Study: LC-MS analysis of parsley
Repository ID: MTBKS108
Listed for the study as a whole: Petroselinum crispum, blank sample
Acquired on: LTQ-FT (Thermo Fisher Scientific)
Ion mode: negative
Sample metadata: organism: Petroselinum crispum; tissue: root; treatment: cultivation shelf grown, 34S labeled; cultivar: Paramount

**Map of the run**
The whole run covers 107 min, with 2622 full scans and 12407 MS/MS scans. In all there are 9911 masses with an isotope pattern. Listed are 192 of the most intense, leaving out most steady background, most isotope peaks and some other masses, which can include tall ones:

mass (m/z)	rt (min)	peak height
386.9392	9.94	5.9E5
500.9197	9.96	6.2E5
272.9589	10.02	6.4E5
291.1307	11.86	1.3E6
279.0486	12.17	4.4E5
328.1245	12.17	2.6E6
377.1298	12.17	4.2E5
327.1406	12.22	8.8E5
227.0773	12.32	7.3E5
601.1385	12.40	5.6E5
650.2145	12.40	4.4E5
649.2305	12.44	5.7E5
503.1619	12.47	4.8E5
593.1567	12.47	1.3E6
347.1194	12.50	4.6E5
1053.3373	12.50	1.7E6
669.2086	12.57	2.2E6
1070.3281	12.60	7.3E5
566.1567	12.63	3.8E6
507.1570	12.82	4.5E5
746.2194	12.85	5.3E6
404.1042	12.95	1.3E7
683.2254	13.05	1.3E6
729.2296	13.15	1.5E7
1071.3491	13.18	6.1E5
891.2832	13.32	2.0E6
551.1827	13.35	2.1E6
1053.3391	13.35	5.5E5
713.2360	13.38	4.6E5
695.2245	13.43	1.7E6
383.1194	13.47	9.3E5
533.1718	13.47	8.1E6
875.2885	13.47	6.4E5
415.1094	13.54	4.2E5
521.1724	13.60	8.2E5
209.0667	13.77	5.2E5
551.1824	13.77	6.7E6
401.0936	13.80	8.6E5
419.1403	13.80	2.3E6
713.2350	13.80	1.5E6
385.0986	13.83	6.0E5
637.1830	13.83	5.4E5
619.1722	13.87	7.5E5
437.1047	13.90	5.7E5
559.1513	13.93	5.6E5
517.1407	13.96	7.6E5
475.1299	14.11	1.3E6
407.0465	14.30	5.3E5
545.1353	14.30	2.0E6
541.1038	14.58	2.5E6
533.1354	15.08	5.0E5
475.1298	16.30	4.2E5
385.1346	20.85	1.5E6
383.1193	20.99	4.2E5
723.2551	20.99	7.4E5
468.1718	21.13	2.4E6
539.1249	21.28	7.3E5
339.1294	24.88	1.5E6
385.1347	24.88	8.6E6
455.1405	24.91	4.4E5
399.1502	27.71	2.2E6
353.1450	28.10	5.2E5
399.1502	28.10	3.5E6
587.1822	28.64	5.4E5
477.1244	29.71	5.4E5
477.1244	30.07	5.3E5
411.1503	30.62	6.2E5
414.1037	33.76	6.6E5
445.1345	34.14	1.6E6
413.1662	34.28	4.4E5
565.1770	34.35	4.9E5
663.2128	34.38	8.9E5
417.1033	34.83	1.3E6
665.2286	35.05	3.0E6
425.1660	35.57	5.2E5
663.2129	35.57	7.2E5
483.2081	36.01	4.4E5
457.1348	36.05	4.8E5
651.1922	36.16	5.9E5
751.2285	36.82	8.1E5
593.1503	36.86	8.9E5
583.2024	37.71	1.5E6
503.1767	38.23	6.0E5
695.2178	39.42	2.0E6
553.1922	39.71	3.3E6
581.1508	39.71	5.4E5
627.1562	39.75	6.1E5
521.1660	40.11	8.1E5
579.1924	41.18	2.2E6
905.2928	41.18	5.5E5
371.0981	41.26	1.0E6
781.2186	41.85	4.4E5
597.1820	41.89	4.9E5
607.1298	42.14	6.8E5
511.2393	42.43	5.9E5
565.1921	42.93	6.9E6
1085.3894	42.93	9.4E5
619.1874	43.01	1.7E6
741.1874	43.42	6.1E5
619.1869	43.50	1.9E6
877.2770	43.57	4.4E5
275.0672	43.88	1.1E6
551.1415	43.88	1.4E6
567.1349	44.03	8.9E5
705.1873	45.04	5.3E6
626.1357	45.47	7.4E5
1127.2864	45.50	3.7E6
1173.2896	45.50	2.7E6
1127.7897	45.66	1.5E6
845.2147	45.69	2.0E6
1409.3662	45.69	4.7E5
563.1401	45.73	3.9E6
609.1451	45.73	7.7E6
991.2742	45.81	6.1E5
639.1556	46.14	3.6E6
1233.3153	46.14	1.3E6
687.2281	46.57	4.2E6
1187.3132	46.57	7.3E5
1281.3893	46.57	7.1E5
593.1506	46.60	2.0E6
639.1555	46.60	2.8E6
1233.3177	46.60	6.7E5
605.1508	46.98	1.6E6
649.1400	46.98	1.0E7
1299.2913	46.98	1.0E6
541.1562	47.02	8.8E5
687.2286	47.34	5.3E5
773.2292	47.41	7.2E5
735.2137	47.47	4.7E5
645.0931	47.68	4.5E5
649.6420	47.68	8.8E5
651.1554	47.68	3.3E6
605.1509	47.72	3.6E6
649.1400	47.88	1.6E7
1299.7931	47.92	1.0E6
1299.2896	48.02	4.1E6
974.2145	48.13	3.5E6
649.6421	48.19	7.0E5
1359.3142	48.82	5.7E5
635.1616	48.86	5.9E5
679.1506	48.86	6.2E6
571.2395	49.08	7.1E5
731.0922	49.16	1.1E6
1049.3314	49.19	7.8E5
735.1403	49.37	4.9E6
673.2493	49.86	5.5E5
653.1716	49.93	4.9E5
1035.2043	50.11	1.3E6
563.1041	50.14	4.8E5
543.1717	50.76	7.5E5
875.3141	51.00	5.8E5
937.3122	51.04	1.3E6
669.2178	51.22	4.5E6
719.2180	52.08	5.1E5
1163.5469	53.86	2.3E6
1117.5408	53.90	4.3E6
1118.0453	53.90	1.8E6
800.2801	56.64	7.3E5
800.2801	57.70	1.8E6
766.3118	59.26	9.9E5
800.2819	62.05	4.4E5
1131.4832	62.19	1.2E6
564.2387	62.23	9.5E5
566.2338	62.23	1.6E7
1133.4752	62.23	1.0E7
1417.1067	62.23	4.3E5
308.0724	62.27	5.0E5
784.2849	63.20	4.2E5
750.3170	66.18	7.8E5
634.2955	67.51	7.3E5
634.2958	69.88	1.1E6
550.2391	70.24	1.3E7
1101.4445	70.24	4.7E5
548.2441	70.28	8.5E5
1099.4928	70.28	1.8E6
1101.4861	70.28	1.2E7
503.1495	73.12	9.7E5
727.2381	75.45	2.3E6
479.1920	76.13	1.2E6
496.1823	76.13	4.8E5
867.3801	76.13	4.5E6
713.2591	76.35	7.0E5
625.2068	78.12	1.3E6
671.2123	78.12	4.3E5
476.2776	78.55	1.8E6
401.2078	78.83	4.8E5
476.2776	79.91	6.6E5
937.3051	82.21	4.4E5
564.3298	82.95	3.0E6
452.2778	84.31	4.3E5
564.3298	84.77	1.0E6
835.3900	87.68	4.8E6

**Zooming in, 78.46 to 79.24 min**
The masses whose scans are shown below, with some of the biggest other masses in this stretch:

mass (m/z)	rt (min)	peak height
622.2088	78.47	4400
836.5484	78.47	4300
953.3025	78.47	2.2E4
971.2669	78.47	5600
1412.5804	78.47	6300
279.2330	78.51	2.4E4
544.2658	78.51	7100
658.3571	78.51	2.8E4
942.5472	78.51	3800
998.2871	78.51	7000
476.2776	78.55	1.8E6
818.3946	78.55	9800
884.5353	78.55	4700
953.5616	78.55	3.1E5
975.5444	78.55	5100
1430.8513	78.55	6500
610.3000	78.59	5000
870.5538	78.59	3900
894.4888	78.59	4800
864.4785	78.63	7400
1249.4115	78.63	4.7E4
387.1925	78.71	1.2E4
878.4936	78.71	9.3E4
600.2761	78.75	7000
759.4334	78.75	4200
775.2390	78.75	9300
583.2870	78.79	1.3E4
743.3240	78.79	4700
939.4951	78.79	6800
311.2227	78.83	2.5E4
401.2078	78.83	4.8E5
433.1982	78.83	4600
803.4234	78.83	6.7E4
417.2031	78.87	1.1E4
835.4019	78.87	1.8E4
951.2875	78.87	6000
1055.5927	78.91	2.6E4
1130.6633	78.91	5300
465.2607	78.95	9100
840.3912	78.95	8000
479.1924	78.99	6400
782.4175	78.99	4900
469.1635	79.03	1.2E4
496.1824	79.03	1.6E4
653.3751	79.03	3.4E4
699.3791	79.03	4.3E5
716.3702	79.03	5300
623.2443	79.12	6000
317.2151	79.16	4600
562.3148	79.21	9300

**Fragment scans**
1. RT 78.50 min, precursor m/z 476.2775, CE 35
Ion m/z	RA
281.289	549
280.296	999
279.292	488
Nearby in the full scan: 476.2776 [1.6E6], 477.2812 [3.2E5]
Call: The ion is C23H43NO7P-. A better scan would help confirm this.

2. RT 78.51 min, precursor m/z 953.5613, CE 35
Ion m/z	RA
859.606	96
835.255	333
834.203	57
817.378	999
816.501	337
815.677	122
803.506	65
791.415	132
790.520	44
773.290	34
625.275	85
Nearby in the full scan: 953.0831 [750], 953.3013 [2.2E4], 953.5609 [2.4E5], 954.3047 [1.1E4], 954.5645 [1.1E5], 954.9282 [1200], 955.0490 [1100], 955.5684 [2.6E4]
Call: The ion is C46H87N2O14P2-. Another ion of the same compound would help confirm this. Much of the strong signal is not assigned to this ion.

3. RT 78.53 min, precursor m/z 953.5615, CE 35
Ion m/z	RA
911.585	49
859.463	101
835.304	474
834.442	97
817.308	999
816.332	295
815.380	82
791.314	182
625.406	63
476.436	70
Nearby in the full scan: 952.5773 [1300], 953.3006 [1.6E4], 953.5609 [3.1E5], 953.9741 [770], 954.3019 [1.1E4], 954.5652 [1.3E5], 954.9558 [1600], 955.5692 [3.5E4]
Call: The ion is C46H87N2O14P2-. Another ion of the same compound would help confirm this. Much of the strong signal is not assigned to this ion.

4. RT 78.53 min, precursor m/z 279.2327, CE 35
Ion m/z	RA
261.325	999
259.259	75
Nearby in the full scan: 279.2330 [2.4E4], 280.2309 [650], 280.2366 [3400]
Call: Tentative composition C18H31O2-. Much of the strong signal is not assigned to this ion.

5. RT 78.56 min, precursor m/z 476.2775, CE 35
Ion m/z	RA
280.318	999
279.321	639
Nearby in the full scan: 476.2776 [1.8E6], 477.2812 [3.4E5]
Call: The ion is C23H43NO7P-. A better scan would help confirm this. Much of the strong signal is not assigned to this ion.

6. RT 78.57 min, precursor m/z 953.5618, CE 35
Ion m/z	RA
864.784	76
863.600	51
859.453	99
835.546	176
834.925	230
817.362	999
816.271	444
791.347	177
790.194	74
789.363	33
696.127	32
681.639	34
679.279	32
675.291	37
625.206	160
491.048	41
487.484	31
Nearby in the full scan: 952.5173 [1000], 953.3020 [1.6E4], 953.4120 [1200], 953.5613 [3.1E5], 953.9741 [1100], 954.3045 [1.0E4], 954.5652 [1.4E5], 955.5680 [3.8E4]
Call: The ion is C46H87N2O14P2-. Another ion of the same compound would help confirm this. Much of the strong signal is not assigned to this ion.

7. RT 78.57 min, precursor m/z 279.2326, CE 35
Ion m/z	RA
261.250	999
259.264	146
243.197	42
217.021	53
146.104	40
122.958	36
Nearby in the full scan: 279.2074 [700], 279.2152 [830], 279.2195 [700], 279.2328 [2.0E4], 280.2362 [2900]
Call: Tentative composition C18H31O2-. Much of the strong signal is not assigned to this ion.

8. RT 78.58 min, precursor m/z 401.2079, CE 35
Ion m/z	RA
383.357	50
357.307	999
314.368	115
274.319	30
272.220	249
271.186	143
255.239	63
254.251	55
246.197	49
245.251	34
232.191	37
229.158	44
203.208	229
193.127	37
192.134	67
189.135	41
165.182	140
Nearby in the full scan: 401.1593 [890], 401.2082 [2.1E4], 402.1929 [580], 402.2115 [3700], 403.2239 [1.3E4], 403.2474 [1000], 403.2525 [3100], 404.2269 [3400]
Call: The ion is C22H29N2O5-. A better scan would help confirm this. Much of the strong signal is not assigned to this ion.

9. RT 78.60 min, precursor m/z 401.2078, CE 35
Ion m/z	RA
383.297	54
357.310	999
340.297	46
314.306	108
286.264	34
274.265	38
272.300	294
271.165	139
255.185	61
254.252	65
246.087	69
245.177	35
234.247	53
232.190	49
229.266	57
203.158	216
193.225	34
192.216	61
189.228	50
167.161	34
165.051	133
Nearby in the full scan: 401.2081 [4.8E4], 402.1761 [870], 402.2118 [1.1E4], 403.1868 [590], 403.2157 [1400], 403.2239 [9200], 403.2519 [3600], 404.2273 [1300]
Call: The ion is C22H29N2O5-. A better scan would help confirm this. Much of the strong signal is not assigned to this ion.

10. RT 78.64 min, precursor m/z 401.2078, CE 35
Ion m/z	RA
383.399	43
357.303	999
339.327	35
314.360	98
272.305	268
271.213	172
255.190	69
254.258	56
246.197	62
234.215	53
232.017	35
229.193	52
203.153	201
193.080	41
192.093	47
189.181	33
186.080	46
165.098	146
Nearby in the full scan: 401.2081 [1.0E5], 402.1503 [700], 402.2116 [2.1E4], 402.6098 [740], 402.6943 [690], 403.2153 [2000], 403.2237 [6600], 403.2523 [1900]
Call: The ion is C22H29N2O5-. A better scan would help confirm this. Much of the strong signal is not assigned to this ion.

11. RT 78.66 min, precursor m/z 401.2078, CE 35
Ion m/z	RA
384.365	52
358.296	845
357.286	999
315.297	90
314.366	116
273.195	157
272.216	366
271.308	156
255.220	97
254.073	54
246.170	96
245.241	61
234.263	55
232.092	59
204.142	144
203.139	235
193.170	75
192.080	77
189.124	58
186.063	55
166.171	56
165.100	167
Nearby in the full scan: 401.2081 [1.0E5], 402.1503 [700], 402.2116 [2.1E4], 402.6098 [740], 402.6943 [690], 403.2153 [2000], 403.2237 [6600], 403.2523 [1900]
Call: The ion is C22H29N2O5-. A better scan would help confirm this. Much of the strong signal is not assigned to this ion.

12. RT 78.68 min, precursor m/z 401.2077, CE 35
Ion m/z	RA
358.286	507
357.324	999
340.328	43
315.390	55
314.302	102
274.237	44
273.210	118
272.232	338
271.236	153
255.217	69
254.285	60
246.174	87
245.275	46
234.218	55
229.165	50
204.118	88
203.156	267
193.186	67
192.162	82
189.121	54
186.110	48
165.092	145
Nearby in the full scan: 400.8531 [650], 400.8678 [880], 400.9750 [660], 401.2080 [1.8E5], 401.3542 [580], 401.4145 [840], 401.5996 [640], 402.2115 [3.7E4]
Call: The ion is C22H29N2O5-. A better scan would help confirm this. Much of the strong signal is not assigned to this ion.

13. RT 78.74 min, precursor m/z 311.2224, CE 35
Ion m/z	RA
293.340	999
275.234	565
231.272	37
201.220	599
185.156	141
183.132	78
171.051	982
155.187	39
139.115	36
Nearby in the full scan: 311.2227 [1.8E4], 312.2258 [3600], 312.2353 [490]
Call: Tentative composition C18H31O4-. Much of the strong signal is not assigned to this ion.

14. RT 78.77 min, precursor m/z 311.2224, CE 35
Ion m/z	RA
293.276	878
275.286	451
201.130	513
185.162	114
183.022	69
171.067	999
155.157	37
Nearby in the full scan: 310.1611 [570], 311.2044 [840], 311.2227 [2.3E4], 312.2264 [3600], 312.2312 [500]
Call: Tentative composition C18H31O4-. Much of the strong signal is not assigned to this ion.

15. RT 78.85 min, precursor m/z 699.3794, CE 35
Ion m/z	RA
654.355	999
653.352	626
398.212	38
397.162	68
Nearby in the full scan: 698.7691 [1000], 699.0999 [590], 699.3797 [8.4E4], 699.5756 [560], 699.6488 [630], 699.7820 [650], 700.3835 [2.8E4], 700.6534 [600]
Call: Tentative composition C32H59O16-. Another ion of the same compound would help confirm this. Much of the strong signal is not assigned to this ion.

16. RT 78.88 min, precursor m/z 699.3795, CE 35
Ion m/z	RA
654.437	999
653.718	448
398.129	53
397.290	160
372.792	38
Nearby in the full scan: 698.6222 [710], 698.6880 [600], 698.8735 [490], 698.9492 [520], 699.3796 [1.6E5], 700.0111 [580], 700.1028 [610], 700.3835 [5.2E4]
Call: Tentative composition C32H59O16-. Another ion of the same compound would help confirm this. Much of the strong signal is not assigned to this ion.

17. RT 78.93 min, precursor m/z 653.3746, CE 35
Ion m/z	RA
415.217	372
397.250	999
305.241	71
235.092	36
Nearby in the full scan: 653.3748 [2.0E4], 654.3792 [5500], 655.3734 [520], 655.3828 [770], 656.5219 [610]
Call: Comes out with scan 15, and the two masses fit one molecule, C31H58O14, as [M+HCOO]- there and [M-H]- here. That would make the ion C31H57O14-.

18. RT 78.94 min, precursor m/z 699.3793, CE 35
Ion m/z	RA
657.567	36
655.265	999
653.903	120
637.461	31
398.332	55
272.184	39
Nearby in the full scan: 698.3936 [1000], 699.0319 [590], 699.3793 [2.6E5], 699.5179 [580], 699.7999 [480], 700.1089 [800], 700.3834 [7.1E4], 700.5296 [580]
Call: Tentative composition C32H59O16-. Another ion of the same compound would help confirm this. Much of the strong signal is not assigned to this ion.

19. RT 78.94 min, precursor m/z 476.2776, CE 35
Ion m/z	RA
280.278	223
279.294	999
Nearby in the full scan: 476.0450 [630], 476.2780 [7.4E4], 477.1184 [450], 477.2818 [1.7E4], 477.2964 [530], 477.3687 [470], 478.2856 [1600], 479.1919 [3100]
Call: Tentatively the lipid LPE 18:2 (C23H44NO7P, [M-H]-). A better scan would help confirm this.

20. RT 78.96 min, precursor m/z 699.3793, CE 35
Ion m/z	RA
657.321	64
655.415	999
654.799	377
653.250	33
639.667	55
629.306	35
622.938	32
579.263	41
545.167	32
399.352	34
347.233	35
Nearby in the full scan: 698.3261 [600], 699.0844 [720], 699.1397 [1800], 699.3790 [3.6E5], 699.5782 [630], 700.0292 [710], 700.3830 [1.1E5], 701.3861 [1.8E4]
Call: Tentative composition C32H59O16-. Another ion of the same compound would help confirm this. Much of the strong signal is not assigned to this ion.

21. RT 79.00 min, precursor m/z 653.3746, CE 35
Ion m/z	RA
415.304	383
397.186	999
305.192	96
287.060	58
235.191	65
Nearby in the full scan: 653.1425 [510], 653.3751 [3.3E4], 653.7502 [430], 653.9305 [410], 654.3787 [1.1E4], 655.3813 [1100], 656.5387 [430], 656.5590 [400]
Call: Appears at about the same time as scan 15, and the two masses fit one molecule, C31H58O14, as [M+HCOO]- there and [M-H]- here. The ion is then C31H57O14-.

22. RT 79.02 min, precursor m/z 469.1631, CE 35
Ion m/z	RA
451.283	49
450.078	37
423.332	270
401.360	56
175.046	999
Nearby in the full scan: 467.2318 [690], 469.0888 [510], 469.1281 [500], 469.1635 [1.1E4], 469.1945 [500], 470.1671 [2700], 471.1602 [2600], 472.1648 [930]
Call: Candidate ion formulas, none certain: C22H25ClF3N4O2- 0.11. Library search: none.

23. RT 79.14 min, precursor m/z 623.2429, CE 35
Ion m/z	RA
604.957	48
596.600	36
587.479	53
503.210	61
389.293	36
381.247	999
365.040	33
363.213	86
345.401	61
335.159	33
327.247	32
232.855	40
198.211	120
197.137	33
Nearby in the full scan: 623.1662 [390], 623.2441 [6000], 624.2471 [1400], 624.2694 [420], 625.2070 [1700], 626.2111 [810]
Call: Candidate ion formulas, none certain: C33H39N2O8S- 0.13. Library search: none.

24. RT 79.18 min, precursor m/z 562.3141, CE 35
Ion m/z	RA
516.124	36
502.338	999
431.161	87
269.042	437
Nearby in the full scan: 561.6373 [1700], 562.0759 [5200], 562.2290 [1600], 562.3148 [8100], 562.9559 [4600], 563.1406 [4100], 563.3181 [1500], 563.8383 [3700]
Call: Tentative composition C27H49NO9P-. The spectrum may be mixed.

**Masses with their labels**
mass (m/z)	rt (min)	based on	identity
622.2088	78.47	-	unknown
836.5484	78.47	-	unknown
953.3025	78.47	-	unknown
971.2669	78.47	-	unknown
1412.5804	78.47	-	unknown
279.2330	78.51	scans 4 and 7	tentatively C18H31O2- (the spectrum may be mixed)
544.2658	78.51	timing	probably [M-H+HCOONa]- of the molecule that gives 476.2776 (tentatively LPE 18:2)
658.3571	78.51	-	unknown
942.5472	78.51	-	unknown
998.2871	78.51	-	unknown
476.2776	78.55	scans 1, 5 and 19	tentatively LPE 18:2, C23H44NO7P [M-H]-
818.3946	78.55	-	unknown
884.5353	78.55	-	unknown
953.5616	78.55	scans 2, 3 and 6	probably C46H87N2O14P2- (the spectrum may be mixed)
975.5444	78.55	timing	probably [2M+Na-2H]- of the molecule that gives 476.2776 (tentatively LPE 18:2)
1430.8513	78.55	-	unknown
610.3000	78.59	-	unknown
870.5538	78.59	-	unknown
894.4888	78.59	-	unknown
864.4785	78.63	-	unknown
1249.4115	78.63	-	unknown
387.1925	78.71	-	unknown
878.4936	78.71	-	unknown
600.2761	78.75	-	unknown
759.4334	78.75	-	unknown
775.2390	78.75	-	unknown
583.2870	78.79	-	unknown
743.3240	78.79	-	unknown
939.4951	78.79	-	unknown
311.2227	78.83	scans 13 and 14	tentatively C18H31O4- (the spectrum may be mixed)
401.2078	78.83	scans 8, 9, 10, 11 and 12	probably C22H29N2O5- (the spectrum may be mixed)
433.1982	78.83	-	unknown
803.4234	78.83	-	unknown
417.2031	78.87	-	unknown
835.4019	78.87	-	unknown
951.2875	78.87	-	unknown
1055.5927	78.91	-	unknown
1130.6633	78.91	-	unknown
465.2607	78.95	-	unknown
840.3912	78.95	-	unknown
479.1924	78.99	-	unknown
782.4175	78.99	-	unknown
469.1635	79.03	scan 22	unknown
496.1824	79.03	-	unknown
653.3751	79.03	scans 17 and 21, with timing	probably [M-H]- of the molecule that gives 699.3791 (tentatively C31H58O14)
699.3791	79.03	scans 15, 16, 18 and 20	tentatively C32H59O16- (the spectrum may be mixed), which with 653.3751 and 716.3702 fits [M+HCOO]- of C31H58O14
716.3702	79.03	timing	probably [M+NO3]- of the molecule that gives 699.3791 (tentatively C31H58O14)
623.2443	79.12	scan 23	unknown
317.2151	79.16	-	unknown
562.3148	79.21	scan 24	tentatively C27H49NO9P- (the spectrum may be mixed)

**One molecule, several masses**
- At 78.55 min, 3 masses probably come from one molecule, tentatively LPE 18:2 (C23H44NO7P): 476.2776 [M-H]-, 544.2658 [M-H+HCOONa]- and 975.5444 [2M+Na-2H]-.
- At 79.03 min, 3 masses probably come from one molecule, C31H58O14: 699.3791 [M+HCOO]-, 653.3751 [M-H]- and 716.3702 [M+NO3]-.